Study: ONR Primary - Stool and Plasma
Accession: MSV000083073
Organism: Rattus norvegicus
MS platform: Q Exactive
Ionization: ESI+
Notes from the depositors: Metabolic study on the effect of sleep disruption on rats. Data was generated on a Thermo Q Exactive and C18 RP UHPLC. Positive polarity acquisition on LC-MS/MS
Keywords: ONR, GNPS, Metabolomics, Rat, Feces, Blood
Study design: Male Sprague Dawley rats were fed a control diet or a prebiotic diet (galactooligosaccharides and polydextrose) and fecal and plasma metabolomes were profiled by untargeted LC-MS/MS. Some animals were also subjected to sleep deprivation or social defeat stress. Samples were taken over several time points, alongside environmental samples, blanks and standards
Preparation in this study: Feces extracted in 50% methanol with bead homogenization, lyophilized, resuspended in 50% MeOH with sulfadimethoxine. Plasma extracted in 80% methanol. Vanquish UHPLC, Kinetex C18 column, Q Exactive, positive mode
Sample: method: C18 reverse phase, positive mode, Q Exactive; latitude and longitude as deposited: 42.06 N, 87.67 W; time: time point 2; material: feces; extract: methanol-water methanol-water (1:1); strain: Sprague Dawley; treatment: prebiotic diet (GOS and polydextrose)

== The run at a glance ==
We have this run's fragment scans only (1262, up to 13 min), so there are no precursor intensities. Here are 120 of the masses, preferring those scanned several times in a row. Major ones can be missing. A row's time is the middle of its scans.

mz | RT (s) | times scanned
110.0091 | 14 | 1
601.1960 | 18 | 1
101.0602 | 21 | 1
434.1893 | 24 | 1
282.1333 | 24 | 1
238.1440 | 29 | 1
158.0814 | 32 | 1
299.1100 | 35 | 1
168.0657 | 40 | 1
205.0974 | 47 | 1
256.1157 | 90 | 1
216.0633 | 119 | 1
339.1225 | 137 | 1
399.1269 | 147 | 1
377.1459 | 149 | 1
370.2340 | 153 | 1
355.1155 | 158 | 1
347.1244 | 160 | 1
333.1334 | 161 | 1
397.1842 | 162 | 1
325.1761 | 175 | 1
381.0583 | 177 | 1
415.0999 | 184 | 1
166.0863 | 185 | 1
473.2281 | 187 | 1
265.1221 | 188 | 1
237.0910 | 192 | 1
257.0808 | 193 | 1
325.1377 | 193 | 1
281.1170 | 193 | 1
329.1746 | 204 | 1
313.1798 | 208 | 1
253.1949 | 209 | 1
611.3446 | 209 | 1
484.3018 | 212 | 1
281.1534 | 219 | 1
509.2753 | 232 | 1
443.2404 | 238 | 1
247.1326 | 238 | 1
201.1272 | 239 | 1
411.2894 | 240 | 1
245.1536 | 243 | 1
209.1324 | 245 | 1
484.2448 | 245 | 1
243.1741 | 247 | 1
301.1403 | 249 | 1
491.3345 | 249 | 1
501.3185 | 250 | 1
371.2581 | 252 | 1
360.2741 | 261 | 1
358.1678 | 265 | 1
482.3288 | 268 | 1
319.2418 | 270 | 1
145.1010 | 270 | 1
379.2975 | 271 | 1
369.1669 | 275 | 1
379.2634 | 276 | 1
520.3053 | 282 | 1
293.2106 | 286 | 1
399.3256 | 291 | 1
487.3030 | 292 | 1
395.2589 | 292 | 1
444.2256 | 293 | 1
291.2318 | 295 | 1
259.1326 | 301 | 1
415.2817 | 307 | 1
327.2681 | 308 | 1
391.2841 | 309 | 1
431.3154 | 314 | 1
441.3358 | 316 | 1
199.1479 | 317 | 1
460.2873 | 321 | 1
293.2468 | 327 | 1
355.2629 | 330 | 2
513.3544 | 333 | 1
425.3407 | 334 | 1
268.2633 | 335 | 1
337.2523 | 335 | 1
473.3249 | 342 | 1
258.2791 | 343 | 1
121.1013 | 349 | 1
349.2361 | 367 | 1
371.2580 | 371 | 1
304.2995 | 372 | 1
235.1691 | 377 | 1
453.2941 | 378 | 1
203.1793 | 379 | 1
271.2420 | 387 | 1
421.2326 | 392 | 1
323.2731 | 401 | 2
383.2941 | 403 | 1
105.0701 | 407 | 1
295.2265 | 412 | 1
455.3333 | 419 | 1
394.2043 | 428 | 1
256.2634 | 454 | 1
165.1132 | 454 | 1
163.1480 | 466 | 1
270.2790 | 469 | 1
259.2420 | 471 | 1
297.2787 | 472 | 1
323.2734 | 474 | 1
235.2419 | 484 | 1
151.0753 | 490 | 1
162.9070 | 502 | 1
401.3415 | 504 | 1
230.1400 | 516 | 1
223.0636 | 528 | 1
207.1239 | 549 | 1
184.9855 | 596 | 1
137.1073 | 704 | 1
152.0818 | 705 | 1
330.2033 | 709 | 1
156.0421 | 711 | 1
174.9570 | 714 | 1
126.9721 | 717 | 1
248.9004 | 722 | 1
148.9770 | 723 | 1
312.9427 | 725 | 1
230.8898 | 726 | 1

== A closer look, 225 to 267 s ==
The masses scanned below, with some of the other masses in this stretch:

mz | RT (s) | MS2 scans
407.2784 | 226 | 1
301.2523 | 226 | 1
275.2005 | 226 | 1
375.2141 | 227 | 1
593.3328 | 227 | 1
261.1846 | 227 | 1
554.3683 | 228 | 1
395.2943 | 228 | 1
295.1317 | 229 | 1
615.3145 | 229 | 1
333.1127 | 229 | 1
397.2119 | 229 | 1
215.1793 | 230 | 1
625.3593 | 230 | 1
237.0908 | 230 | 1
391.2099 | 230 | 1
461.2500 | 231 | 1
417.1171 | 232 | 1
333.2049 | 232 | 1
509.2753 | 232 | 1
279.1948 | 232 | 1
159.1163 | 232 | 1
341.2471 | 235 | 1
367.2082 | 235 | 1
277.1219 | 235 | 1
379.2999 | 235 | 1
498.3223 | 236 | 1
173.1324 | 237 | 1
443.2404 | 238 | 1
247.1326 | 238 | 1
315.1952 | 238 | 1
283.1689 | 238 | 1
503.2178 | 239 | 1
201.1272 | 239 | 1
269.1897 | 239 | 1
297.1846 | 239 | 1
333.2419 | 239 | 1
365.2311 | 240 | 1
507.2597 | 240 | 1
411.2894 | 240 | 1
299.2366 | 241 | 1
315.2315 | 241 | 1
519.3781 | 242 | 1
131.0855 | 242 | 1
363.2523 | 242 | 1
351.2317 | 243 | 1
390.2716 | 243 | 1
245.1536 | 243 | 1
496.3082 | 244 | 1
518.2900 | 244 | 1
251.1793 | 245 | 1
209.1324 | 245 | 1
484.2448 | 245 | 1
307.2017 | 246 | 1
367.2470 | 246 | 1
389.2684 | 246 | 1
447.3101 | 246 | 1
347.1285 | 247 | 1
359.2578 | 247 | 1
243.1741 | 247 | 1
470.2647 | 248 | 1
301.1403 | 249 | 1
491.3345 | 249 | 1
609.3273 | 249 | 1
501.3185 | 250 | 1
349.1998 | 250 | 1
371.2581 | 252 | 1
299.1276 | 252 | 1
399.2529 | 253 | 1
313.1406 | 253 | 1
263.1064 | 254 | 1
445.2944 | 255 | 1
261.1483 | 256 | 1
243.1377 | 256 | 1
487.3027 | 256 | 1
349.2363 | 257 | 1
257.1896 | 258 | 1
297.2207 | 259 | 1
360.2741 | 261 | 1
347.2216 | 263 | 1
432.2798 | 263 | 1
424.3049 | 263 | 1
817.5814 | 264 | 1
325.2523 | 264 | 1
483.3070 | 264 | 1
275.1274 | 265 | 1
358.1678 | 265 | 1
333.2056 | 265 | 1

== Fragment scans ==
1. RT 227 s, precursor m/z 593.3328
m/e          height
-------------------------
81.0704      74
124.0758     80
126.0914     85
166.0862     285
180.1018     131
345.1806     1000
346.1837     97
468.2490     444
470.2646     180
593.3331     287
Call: Tentatively Urobilinogen, CCC1=C(C)C(Cc2[nH]c(Cc3[nH]c(CC4NC(=O)C(C)=C4CC)c(C)c3CCC(=O)O)c(CCC(=O)O)c2C)NC1=O (C33H44N4O6, [M+H]+). Likely class: Tetrapyrroles and derivatives.
Structure candidates for C33H44N4O6 [M+H]+, most likely first:
Urobilinogen, CCC1=C(C)C(Cc2[nH]c(Cc3[nH]c(CC4NC(=O)C(C)=C4CC)c(C)c3CCC(=O)O)c(CCC(=O)O)c2C)NC1=O (0.54)
something else (0.46)
Fragment ions:
593.3331 C33H45N4O6+ precursor
470.2646 C26H36N3O5+
468.2490 C26H34N3O5+
345.1806 C19H25N2O4+
180.1018 C10H14NO2+
166.0862 C9H12NO2+
126.0914 C7H12NO+
124.0758 C7H10NO+
81.0704 C6H9+

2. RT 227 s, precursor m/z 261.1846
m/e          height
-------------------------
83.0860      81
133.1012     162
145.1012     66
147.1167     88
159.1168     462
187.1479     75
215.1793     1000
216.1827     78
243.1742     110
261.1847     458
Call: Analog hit: (5xi,9xi,13alpha)-Pimara-7,15-dien-18-oic acid | C=CC1(C)CCC2C(=CCC3C(C)(C(=O)O)CCCC23C)C1 | [M+H]+ | delta -42.0470 | -C3H6. So [M+H]+ of C17H24O2. The link is tentative.
Fragment ions:
261.1847 C17H25O2+ precursor
243.1742 C17H23O+ (H2O lost)
215.1793 C16H23+ (CH2O2 lost)
187.1479 C14H19+ (C3H6O2 lost)
159.1168 C12H15+
147.1167 C11H15+
145.1012 C11H13+
133.1012 C10H13+
83.0860 C6H11+

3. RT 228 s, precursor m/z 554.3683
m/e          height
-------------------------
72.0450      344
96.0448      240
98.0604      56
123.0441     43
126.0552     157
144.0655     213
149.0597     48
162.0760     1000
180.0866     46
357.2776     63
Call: Likely formula C30H51NO8 ([M+H]+, ion C30H52NO8+). Likely class: Steroids and steroid derivatives.
Fragment ions:
180.0866 C6H14NO5+
162.0760 C6H12NO4+
149.0597 C9H9O2+
144.0655 C6H10NO3+
126.0552 C6H8NO2+
123.0441 C7H7O2+
98.0604 C5H8NO+
96.0448 C5H6NO+
72.0450 C3H6NO+

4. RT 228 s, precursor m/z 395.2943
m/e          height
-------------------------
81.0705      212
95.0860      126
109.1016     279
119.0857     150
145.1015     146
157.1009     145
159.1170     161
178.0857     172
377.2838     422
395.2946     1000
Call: Composition C27H39O2+; not identified further.
Structure candidates, most likely first:
Cryptogenin, CC(CO)CCC(=O)C(C)C1C(=O)CC2C3CC=C4CC(O)CCC4(C)C3CCC21C as [M+H-2H2O]+ (0.06)
C=C1C(=CC=C2CCCC3(C)C(C(C)CC=CC(C)(C)O)=CCC23)CC(O)CC1O as [M+H-H2O]+ (0.04)
Calcipotriol, C=C1C(=CC=C2CCCC3(C)C2CCC3C(C)C=CC(O)C2CC2)CC(O)CC1O as [M+H-H2O]+ (0.03)
CC(CO)CCC(=O)C(C)C1CCC2C3CC=C4CC(O)CCC4(C)C3CC(=O)C12C as [M+H-2H2O]+ (0.03)
something else (0.84)
Fragment ions:
395.2946 C27H39O2+ precursor
377.2838 C27H37O+ (H2O lost)
159.1170 C12H15+
157.1009 C12H13+
145.1015 C11H13+
119.0857 C9H11+
109.1016 C8H13+
95.0860 C7H11+
81.0705 C6H9+

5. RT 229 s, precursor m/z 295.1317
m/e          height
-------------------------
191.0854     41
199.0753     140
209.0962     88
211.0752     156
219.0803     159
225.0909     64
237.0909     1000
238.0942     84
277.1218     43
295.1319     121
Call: Composition C19H19O3+; not identified further.
Structure candidates for C19H18O3 [M+H]+, most likely first:
O=C1C=CCCc2ccc(O)c(c2)-c2cc(ccc2O)CC1 (0.15)
O=C1C=CCCCc2ccc(O)c(c2)-c2cc(ccc2O)C1 (0.03)
something else (0.82)
Fragment ions:
295.1319 C19H19O3+ precursor
277.1218 C19H17O2+ (H2O lost)
237.0909 C16H13O2+ (C3H6O lost)
225.0909 C15H13O2+ (C4H6O lost)
219.0803 C16H11O+ (C3H8O2 lost)
211.0752 C14H11O2+ (C5H8O lost)
209.0962 C15H13O+ (C4H6O2 lost)
199.0753 C13H11O2+ (C6H8O lost)
191.0854 C15H11+

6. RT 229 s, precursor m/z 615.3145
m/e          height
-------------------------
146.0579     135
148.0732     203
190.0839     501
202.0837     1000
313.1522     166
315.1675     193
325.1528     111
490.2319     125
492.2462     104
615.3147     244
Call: Appears at about the same time as scan 1, and the two masses fit one molecule, C33H44N4O6, as [M+H]+ there and [M+Na]+ here. Tentatively Urobilinogen, CCC1=C(C)C(Cc2[nH]c(Cc3[nH]c(CC4NC(=O)C(C)=C4CC)c(C)c3CCC(=O)O)c(CCC(=O)O)c2C)NC1=O (C33H44N4O6, [M+Na]+). Likely class: Tetrapyrroles and derivatives.
Structure candidates for C33H44N4O6 [M+Na]+, most likely first:
Urobilinogen, CCC1=C(C)C(Cc2[nH]c(Cc3[nH]c(CC4NC(=O)C(C)=C4CC)c(C)c3CCC(=O)O)c(CCC(=O)O)c2C)NC1=O (0.66)
CCC1=C(C)C(Cc2[nH]c(Cc3[nH]c(CC4NC(=O)C(CC)=C4C)c(C)c3CCC(=O)O)c(CCC(=O)O)c2C)NC1=O (0.08)
something else (0.26)
Fragment ions:
615.3147 C33H44N4NaO6+ precursor
492.2462 C26H35N3NaO5+
490.2319 C26H33N3NaO5+
325.1528 C17H22N2NaO3+
202.0837 C10H13NNaO2+
190.0839 C9H13NNaO2+
148.0732 C7H11NNaO+
146.0579 C7H9NNaO+

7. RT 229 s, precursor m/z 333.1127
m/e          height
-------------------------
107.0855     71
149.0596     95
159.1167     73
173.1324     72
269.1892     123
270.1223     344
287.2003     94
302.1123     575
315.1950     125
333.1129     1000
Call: Small ions: 107.0855 C8H11+. No confident formula. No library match.

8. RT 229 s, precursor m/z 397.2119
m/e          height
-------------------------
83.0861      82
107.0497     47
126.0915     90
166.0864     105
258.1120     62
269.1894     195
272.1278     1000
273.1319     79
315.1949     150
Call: Tentative formulas, best first: C23H29N2O4+ 0.74. Top candidate: [M+H]+ of C23H28N2O4. Assuming C23H29N2O4+: fragment formulas: 315.1949 C20H27O3+, 272.1278 C16H18NO3+, 269.1894 C19H25O+, 258.1120 C15H16NO3+, 166.0864 C9H12NO2+, 126.0915 C7H12NO+, 107.0497 C7H7O+, 83.0861 C6H11+. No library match.

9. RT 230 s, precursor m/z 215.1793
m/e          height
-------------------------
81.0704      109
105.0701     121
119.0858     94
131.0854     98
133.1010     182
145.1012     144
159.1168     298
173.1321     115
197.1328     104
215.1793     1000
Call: Composition C16H23+; not identified further.
Fragment ions:
215.1793 C16H23+ precursor
173.1321 C13H17+ (C3H6 lost)
159.1168 C12H15+ (C4H8 lost)
145.1012 C11H13+ (C5H10 lost)
133.1010 C10H13+ (C6H10 lost)
131.0854 C10H11+ (C6H12 lost)
119.0858 C9H11+ (C7H12 lost)
105.0701 C8H9+
81.0704 C6H9+

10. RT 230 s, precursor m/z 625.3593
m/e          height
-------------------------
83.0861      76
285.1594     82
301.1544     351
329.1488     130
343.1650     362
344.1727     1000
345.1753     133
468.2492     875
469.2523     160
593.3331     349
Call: Likely formula C34H48N4O7 ([M+H]+, ion C34H49N4O7+). Likely class: Tetrapyrroles and derivatives.
Fragment ions:
593.3331 C33H45N4O6+ (CH4O lost)
468.2492 C26H34N3O5+
344.1727 C19H24N2O4+•
343.1650 C19H23N2O4+
329.1488 C18H21N2O4+
301.1544 C17H21N2O3+
285.1594 C17H21N2O2+
83.0861 C6H11+

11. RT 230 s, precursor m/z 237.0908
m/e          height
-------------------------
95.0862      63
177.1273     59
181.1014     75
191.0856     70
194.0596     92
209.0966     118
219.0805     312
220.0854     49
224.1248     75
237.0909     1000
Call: Likely formula C16H12O2 ([M+H]+, ion C16H13O2+).
Fragment ions:
237.0909 C16H13O2+ precursor
219.0805 C16H11O+ (H2O lost)
209.0966 C15H13O+ (CO lost)
191.0856 C15H11+ (CH2O2 lost)
181.1014 C14H13+ (C2O2 lost)

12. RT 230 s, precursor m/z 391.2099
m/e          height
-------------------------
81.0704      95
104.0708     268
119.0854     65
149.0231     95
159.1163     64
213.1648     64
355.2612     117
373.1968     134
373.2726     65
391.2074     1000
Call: Small ions: 119.0854 C9H11+, 104.0708 C4H10NO2+, 81.0704 C6H9+. No confident formula. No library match.

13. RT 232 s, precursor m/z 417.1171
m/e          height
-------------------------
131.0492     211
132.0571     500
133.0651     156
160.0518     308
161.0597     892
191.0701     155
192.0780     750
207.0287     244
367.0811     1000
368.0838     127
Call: Level 3: related to the [M+H]+ ion of Cleomiscosin A, COc1cc(C2Oc3c(OC)cc4ccc(=O)oc4c3OC2CO)ccc1O, with +CH2O (+30.0106 Da). Ion C21H21O9+, neutral C21H20O9. The formula is firmer than the structure.
Fragment ions:
367.0811 C20H15O7+
207.0287 C10H7O5+
192.0780 C11H12O3+•
191.0701 C11H11O3+
161.0597 C10H9O2+
160.0518 C10H8O2+•
133.0651 C9H9O+
132.0571 C9H8O+•
131.0492 C9H7O+

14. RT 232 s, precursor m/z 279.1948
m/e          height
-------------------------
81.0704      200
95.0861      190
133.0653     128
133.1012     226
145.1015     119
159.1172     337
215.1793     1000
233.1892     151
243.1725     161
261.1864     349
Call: Level 3: related to the [M+H-H2O]+ ion of 12,15-dihydroxy-7-methyl-8-oxabicyclo[11.3.0]hexadeca-2,10-dien-9-one, CC1CCCC=CC2CC(O)CC2C(O)C=CC(=O)O1, with +CH4 (+16.0313 Da). Ion formula C17H27O3+. The formula is firmer than the structure.
Fragment ions:
261.1864 C17H25O2+ (H2O lost)
215.1793 C16H23+ (CH2O2 + H2O lost)
159.1172 C12H15+
145.1015 C11H13+
133.1012 C10H13+
133.0653 C9H9O+
95.0861 C7H11+
81.0704 C6H9+

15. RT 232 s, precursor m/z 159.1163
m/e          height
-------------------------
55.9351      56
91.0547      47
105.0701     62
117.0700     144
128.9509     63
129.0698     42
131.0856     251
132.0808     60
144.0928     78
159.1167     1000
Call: Composition C12H15+; not identified further.
Structure candidates for C12H16O [M+H-H2O]+, most likely first:
4,6-dimethyl-1,2,3,4-tetrahydronaphthalen-1-ol, Cc1ccc2c(c1)C(C)CCC2O (0.09)
1,6-dimethyl-3,4-dihydro-2H-naphthalen-1-ol, Cc1ccc2c(c1)CCCC2(C)O (0.09)
4,5-dimethyl-1,2,3,4-tetrahydronaphthalen-1-ol, Cc1cccc2c1C(C)CCC2O (0.05)
2,2,5-trimethyl-1,3-dihydroinden-1-ol, Cc1ccc2c(c1)CC(C)(C)C2O (0.03)
something else (0.74)
Fragment ions:
159.1167 C12H15+ precursor
144.0928 C11H12+•
131.0856 C10H11+ (C2H4 lost)
129.0698 C10H9+ (C2H6 lost)
117.0700 C9H9+ (C3H6 lost)
105.0701 C8H9+ (C4H6 lost)
91.0547 C7H7+ (C5H8 lost)

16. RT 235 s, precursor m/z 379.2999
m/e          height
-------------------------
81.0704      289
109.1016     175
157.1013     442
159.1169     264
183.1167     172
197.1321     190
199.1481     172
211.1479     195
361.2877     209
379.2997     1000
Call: Composition C27H39O+; not identified further. Likely class: Steroids and steroid derivatives.
Fragment ions:
379.2997 C27H39O+ precursor
211.1479 C16H19+
199.1481 C15H19+
197.1321 C15H17+
183.1167 C14H15+
159.1169 C12H15+
157.1013 C12H13+
109.1016 C8H13+
81.0704 C6H9+

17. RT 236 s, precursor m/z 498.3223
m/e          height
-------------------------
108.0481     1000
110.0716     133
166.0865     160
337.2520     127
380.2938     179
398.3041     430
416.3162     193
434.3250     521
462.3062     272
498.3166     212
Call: Likely formula C27H47NO5S ([M+H]+, ion C27H48NO5S+). Likely class: Steroids and steroid derivatives.
Structure candidates for C27H47NO5S [M+H]+, most likely first:
CC(CCC(=O)NCCS(C)=O)C1CCC2C3C(O)CC4CC(O)CCC4(C)C3CC(O)C12C (0.19)
CC(CCC(=O)NCCS(C)=O)C1CCC2C3C(O)C(O)C4CC(O)CCC4(C)C3CCC12C (in silico) (0.11)
something else (0.70)
Fragment ions:
462.3062 C27H44NO3S+ (2 H2O lost)
416.3162 C26H42NO3+
380.2938 C23H40O4+•
337.2520 C24H33O+
166.0865 C9H12NO2+
108.0481 C3H10NOS+

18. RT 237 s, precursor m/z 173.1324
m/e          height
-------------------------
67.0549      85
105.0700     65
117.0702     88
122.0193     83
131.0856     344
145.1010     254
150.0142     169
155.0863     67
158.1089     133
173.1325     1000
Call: Composition C13H17+; not identified further.
Structure candidates, most likely first:
4,6,7-trimethyl-1,2,3,4-tetrahydronaphthalen-1-ol, Cc1cc2c(cc1C)C(O)CCC2C as [M+H-H2O]+ (0.05)
2,2,4,7-tetramethyl-1,3-dihydroinden-1-ol, Cc1ccc(C)c2c1CC(C)(C)C2O as [M+H-H2O]+ (0.04)
1,1,6-Trimethyl-1,2-dihydronaphthalene, Cc1ccc2c(c1)C=CCC2(C)C as [M+H]+ (0.03)
something else (0.88)
Fragment ions:
173.1325 C13H17+ precursor
158.1089 C12H14+•
145.1010 C11H13+ (C2H4 lost)
131.0856 C10H11+ (C3H6 lost)
117.0702 C9H9+ (C4H8 lost)
105.0700 C8H9+ (C5H8 lost)
67.0549 C5H7+

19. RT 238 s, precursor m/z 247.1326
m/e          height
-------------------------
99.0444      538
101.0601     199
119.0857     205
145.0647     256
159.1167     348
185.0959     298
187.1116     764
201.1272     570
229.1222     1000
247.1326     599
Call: Composition C15H19O3+; not identified further.
Fragment ions:
247.1326 C15H19O3+ precursor
229.1222 C15H17O2+ (H2O lost)
201.1272 C14H17O+ (CH2O2 lost)
187.1116 C13H15O+ (C2H4O2 lost)
185.0959 C13H13O+ (C2H6O2 lost)
159.1167 C12H15+ (C3H4O3 lost)
145.0647 C10H9O+
119.0857 C9H11+
101.0601 C5H9O2+
99.0444 C5H7O2+

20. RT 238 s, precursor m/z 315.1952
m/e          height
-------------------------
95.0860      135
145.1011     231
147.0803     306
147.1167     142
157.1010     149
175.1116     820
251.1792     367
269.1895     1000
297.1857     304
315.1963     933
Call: Composition C20H27O3+; not identified further.
Fragment ions:
315.1963 C20H27O3+ precursor
297.1857 C20H25O2+ (H2O lost)
269.1895 C19H25O+ (CH2O2 lost)
251.1792 C19H23+ (CH2O2 + H2O lost)
175.1116 C12H15O+
157.1010 C12H13+
147.1167 C11H15+
147.0803 C10H11O+
145.1011 C11H13+
95.0860 C7H11+

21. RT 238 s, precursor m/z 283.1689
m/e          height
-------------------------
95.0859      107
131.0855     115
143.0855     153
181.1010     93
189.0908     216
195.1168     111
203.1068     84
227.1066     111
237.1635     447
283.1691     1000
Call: Composition C19H23O2+; not identified further.
Fragment ions:
283.1691 C19H23O2+ precursor
237.1635 C18H21+ (CH2O2 lost)
227.1066 C15H15O2+ (C4H8 lost)
203.1068 C13H15O2+ (C6H8 lost)
195.1168 C15H15+ (C4H8O2 lost)
189.0908 C12H13O2+ (C7H10 lost)
181.1010 C14H13+
143.0855 C11H11+
131.0855 C10H11+
95.0859 C7H11+

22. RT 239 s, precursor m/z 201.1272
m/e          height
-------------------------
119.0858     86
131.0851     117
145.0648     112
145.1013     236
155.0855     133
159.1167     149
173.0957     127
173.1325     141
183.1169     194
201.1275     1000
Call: Composition C14H17O+; not identified further.
Fragment ions:
201.1275 C14H17O+ precursor
183.1169 C14H15+ (H2O lost)
173.1325 C13H17+ (CO lost)
173.0957 C12H13O+ (C2H4 lost)
159.1167 C12H15+ (C2H2O lost)
155.0855 C12H11+ (C2H6O lost)
145.1013 C11H13+ (C3H4O lost)
145.0648 C10H9O+ (C4H8 lost)
131.0851 C10H11+ (C4H6O lost)
119.0858 C9H11+ (C5H6O lost)

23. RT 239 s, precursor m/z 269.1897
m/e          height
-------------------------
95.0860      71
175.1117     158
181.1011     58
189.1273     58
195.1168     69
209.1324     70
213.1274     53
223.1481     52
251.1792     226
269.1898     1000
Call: Composition C19H25O+; not identified further.
Fragment ions:
269.1898 C19H25O+ precursor
251.1792 C19H23+ (H2O lost)
223.1481 C17H19+ (C2H6O lost)
213.1274 C15H17O+ (C4H8 lost)
209.1324 C16H17+ (C3H8O lost)
195.1168 C15H15+ (C4H10O lost)
189.1273 C13H17O+ (C6H8 lost)
181.1011 C14H13+ (C5H12O lost)
175.1117 C12H15O+ (C7H10 lost)
95.0860 C7H11+

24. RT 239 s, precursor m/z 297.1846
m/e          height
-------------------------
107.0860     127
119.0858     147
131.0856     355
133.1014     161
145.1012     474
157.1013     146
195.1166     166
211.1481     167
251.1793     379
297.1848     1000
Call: Composition C20H25O2+; not identified further. Likely class: Prenol lipids.
Fragment ions:
297.1848 C20H25O2+ precursor
251.1793 C19H23+ (CH2O2 lost)
211.1481 C16H19+ (C4H6O2 lost)
195.1166 C15H15+
157.1013 C12H13+
145.1012 C11H13+
133.1014 C10H13+
131.0856 C10H11+
119.0858 C9H11+
107.0860 C8H11+

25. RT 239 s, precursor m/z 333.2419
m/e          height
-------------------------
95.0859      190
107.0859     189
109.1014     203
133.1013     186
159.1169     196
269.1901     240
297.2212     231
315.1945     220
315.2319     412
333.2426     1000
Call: Composition C21H33O3+; not identified further. Likely class: Steroids and steroid derivatives.
Fragment ions:
333.2426 C21H33O3+ precursor
315.2319 C21H31O2+ (H2O lost)
297.2212 C21H29O+ (2 H2O lost)
269.1901 C19H25O+
159.1169 C12H15+
133.1013 C10H13+
109.1014 C8H13+
107.0859 C8H11+
95.0859 C7H11+

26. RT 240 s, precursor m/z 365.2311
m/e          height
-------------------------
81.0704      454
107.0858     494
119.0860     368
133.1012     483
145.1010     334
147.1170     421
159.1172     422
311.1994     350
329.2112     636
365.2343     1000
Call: Likely formula C21H32O5 ([M+H]+, ion C21H33O5+).
Fragment ions:
365.2343 C21H33O5+ precursor
329.2112 C21H29O3+ (2 H2O lost)
159.1172 C12H15+
147.1170 C11H15+
145.1010 C11H13+
133.1012 C10H13+
119.0860 C9H11+
107.0858 C8H11+
81.0704 C6H9+

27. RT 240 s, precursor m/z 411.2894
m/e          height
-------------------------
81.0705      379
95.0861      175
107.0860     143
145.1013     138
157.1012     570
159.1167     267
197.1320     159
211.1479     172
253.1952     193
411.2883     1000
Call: Composition C27H39O3+; not identified further. Likely class: Steroids and steroid derivatives.
Fragment ions:
411.2883 C27H39O3+ precursor
253.1952 C19H25+
211.1479 C16H19+
197.1320 C15H17+
159.1167 C12H15+
157.1012 C12H13+
145.1013 C11H13+
107.0860 C8H11+
95.0861 C7H11+
81.0705 C6H9+

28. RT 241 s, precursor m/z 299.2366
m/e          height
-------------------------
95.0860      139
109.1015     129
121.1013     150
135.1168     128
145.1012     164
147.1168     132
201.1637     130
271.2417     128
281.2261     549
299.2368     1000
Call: Composition C21H31O+; not identified further. Likely class: Steroids and steroid derivatives.
Fragment ions:
299.2368 C21H31O+ precursor
281.2261 C21H29+ (H2O lost)
271.2417 C20H31+ (CO lost)
201.1637 C15H21+ (C6H10O lost)
147.1168 C11H15+
145.1012 C11H13+
135.1168 C10H15+
121.1013 C9H13+
109.1015 C8H13+
95.0860 C7H11+

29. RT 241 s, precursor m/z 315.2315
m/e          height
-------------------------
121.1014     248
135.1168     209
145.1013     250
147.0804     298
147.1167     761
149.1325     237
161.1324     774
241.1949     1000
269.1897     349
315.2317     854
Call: Composition C21H31O2+; not identified further.
Fragment ions:
315.2317 C21H31O2+ precursor
269.1897 C19H25O+ (C2H6O lost)
241.1949 C18H25+ (C3H6O2 lost)
161.1324 C12H17+
149.1325 C11H17+
147.1167 C11H15+
147.0804 C10H11O+
145.1013 C11H13+
135.1168 C10H15+
121.1014 C9H13+

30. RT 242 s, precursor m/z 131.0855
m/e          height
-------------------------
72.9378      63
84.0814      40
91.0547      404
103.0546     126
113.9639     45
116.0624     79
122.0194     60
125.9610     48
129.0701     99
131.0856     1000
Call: Composition C10H11+; not identified further.
Fragment ions:
131.0856 C10H11+ precursor
116.0624 C9H8+•
103.0546 C8H7+ (C2H4 lost)
91.0547 C7H7+ (C3H4 lost)

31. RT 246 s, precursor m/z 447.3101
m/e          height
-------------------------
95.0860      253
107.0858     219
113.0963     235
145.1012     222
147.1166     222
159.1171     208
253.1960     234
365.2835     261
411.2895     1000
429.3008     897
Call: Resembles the [M+H-H2O]+ spectrum of cholic acid (CC(CCC(=O)O)C1CCC2C3C(O)CC4CC(O)CCC4(C)C3CC(O)C12C, m/z 391.2843); the precursor differs by +C3H4O. That gives C27H43O5+. The link is tentative.
Fragment ions:
429.3008 C27H41O4+ (H2O lost)
411.2895 C27H39O3+ (2 H2O lost)
365.2835 C26H37O+
159.1171 C12H15+
147.1166 C11H15+
145.1012 C11H13+
107.0858 C8H11+
95.0860 C7H11+

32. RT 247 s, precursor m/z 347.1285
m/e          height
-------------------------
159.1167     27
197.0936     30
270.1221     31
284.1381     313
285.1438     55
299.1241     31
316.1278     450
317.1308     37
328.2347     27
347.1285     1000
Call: Small ions: 159.1167 C12H15+. No confident formula. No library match.

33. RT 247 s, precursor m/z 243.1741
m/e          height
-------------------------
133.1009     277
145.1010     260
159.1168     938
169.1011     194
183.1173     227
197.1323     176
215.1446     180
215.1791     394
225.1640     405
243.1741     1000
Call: Neutral losses: H2O to 225.1640, CO to 215.1791, C2H6O to 197.1323. Small ions: 169.1011 C13H13+, 159.1168 C12H15+, 145.1010 C11H13+, 133.1009 C10H13+. No confident formula. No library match.

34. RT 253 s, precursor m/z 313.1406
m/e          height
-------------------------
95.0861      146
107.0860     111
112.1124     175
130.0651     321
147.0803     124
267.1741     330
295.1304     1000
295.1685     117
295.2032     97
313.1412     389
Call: Composition C17H22NaO4+; not identified further. Another ion of the same compound would help confirm this.
Fragment ions:
313.1412 C17H22NaO4+ precursor
295.1304 C17H20NaO3+ (H2O lost)
147.0803 C10H11O+
107.0860 C8H11+
95.0861 C7H11+

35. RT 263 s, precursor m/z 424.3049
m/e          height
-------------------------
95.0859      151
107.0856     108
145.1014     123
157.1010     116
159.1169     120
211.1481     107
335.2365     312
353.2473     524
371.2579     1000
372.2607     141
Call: Level 3: C24H38O5 | [M+NH4]+ | 3-Dehydrocholic acid or isomer | CC(CCC(=O)O)C1CCC2C3C(O)CC4CC(=O)CCC4(C)C3CC(O)C12C. Class: Lipids and lipid-like molecules > Steroids and steroid derivatives.
Fragment ions:
371.2579 C24H35O3+ (2 H2O + NH3 lost)
353.2473 C24H33O2+
335.2365 C24H31O+
211.1481 C16H19+
159.1169 C12H15+
157.1010 C12H13+
145.1014 C11H13+
107.0856 C8H11+
95.0859 C7H11+

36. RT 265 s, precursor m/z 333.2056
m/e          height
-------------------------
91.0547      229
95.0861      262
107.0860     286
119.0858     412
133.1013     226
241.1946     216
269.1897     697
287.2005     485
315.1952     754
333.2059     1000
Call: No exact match. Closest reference: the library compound, CC1(C(=O)O)CCCC2(C)C1CCC13CC(CCC21)C1(CO)OC31 ([M+H-H2O]+ 317.2111), shifted by +15.9949 (+O). That gives C20H29O4+. The link is tentative.
Fragment ions:
333.2059 C20H29O4+ precursor
315.1952 C20H27O3+ (H2O lost)
287.2005 C19H27O2+ (CH2O2 lost)
269.1897 C19H25O+ (CH2O2 + H2O lost)
241.1946 C18H25+ (C2H4O4 lost)
133.1013 C10H13+
119.0858 C9H11+
107.0860 C8H11+
95.0861 C7H11+
91.0547 C7H7+

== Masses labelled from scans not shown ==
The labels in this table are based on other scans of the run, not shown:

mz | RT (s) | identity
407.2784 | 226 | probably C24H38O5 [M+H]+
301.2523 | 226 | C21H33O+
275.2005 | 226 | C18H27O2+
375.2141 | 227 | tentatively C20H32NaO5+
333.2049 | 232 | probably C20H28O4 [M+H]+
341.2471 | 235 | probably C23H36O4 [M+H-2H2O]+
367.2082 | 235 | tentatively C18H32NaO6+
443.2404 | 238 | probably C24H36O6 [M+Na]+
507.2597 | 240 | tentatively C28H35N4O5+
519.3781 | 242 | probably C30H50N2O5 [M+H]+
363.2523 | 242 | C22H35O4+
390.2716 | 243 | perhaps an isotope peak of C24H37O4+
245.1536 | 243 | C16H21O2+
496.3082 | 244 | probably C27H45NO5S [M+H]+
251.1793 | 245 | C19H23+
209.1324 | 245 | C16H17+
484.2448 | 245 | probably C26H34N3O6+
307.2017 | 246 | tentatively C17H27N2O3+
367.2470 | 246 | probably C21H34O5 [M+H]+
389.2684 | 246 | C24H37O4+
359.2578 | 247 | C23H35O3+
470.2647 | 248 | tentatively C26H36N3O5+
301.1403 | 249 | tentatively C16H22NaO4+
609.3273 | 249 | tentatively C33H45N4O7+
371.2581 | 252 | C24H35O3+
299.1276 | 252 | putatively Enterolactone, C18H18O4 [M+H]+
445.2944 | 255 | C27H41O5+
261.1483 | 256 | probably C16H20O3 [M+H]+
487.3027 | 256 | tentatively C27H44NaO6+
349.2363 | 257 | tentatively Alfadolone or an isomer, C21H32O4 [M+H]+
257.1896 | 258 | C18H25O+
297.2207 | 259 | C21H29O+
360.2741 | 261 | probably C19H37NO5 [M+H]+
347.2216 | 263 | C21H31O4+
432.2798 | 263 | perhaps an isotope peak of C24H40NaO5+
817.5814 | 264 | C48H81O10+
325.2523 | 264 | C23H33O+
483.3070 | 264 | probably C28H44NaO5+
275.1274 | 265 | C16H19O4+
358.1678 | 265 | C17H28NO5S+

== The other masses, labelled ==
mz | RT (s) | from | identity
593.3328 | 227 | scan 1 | tentatively Urobilinogen, C33H44N4O6 [M+H]+
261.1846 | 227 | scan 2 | probably C17H24O2 [M+H]+
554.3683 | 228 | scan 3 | probably C30H51NO8 [M+H]+
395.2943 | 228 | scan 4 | C27H39O2+
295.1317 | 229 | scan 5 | C19H19O3+
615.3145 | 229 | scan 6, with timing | probably [M+Na]+ of the molecule that gives 593.3328 (tentatively Urobilinogen)
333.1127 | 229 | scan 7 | unassigned
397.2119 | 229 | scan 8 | unassigned
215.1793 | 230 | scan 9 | C16H23+
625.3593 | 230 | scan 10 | probably C34H48N4O7 [M+H]+
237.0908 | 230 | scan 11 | probably C16H12O2 [M+H]+
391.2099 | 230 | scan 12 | unassigned
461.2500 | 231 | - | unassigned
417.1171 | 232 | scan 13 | probably C21H20O9 [M+H]+
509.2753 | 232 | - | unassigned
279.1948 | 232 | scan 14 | C17H27O3+
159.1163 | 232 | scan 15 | C12H15+
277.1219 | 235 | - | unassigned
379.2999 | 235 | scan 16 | C27H39O+
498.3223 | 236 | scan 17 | probably C27H47NO5S [M+H]+
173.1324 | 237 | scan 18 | C13H17+
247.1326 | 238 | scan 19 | C15H19O3+
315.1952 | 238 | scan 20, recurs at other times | C20H27O3+ (perhaps background, or a peak's tail)
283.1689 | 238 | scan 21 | C19H23O2+
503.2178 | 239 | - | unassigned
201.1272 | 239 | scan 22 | C14H17O+
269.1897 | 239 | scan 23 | C19H25O+
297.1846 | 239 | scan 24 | C20H25O2+
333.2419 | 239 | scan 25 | C21H33O3+
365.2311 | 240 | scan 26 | probably C21H32O5 [M+H]+
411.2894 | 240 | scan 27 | C27H39O3+
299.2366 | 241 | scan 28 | C21H31O+
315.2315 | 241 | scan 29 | C21H31O2+
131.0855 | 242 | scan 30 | C10H11+
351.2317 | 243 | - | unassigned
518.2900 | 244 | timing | probably [M+Na]+ of the molecule that gives 496.3082 (C27H45NO5S)
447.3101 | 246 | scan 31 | C27H43O5+
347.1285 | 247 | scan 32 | unassigned
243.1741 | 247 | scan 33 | unassigned
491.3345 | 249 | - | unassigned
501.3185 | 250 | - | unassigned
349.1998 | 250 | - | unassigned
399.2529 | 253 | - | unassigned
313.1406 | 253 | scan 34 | probably C17H22NaO4+
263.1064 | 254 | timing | probably [M+H-2H2O]+ of the molecule that gives 299.1276 (putatively Enterolactone)
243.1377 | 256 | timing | probably [M+H-H2O]+ of the molecule that gives 261.1483 (C16H20O3)
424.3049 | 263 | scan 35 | tentatively 3-Dehydrocholic acid or an isomer, C24H38O5 [M+NH4]+
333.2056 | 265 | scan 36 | C20H29O4+

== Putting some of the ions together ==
- At 227 s, 2 masses probably come from one molecule, tentatively Urobilinogen (C33H44N4O6): 593.3328 [M+H]+ and 615.3145 [M+Na]+.
- At 244 s, 2 masses probably come from one molecule, C27H45NO5S: 496.3082 [M+H]+ and 518.2900 [M+Na]+.
- At 252 s, 2 masses probably come from one molecule, putatively Enterolactone (C18H18O4): 299.1276 [M+H]+ and 263.1064 [M+H-2H2O]+.
- At 256 s, 2 masses probably come from one molecule, C16H20O3: 261.1483 [M+H]+ and 243.1377 [M+H-H2O]+.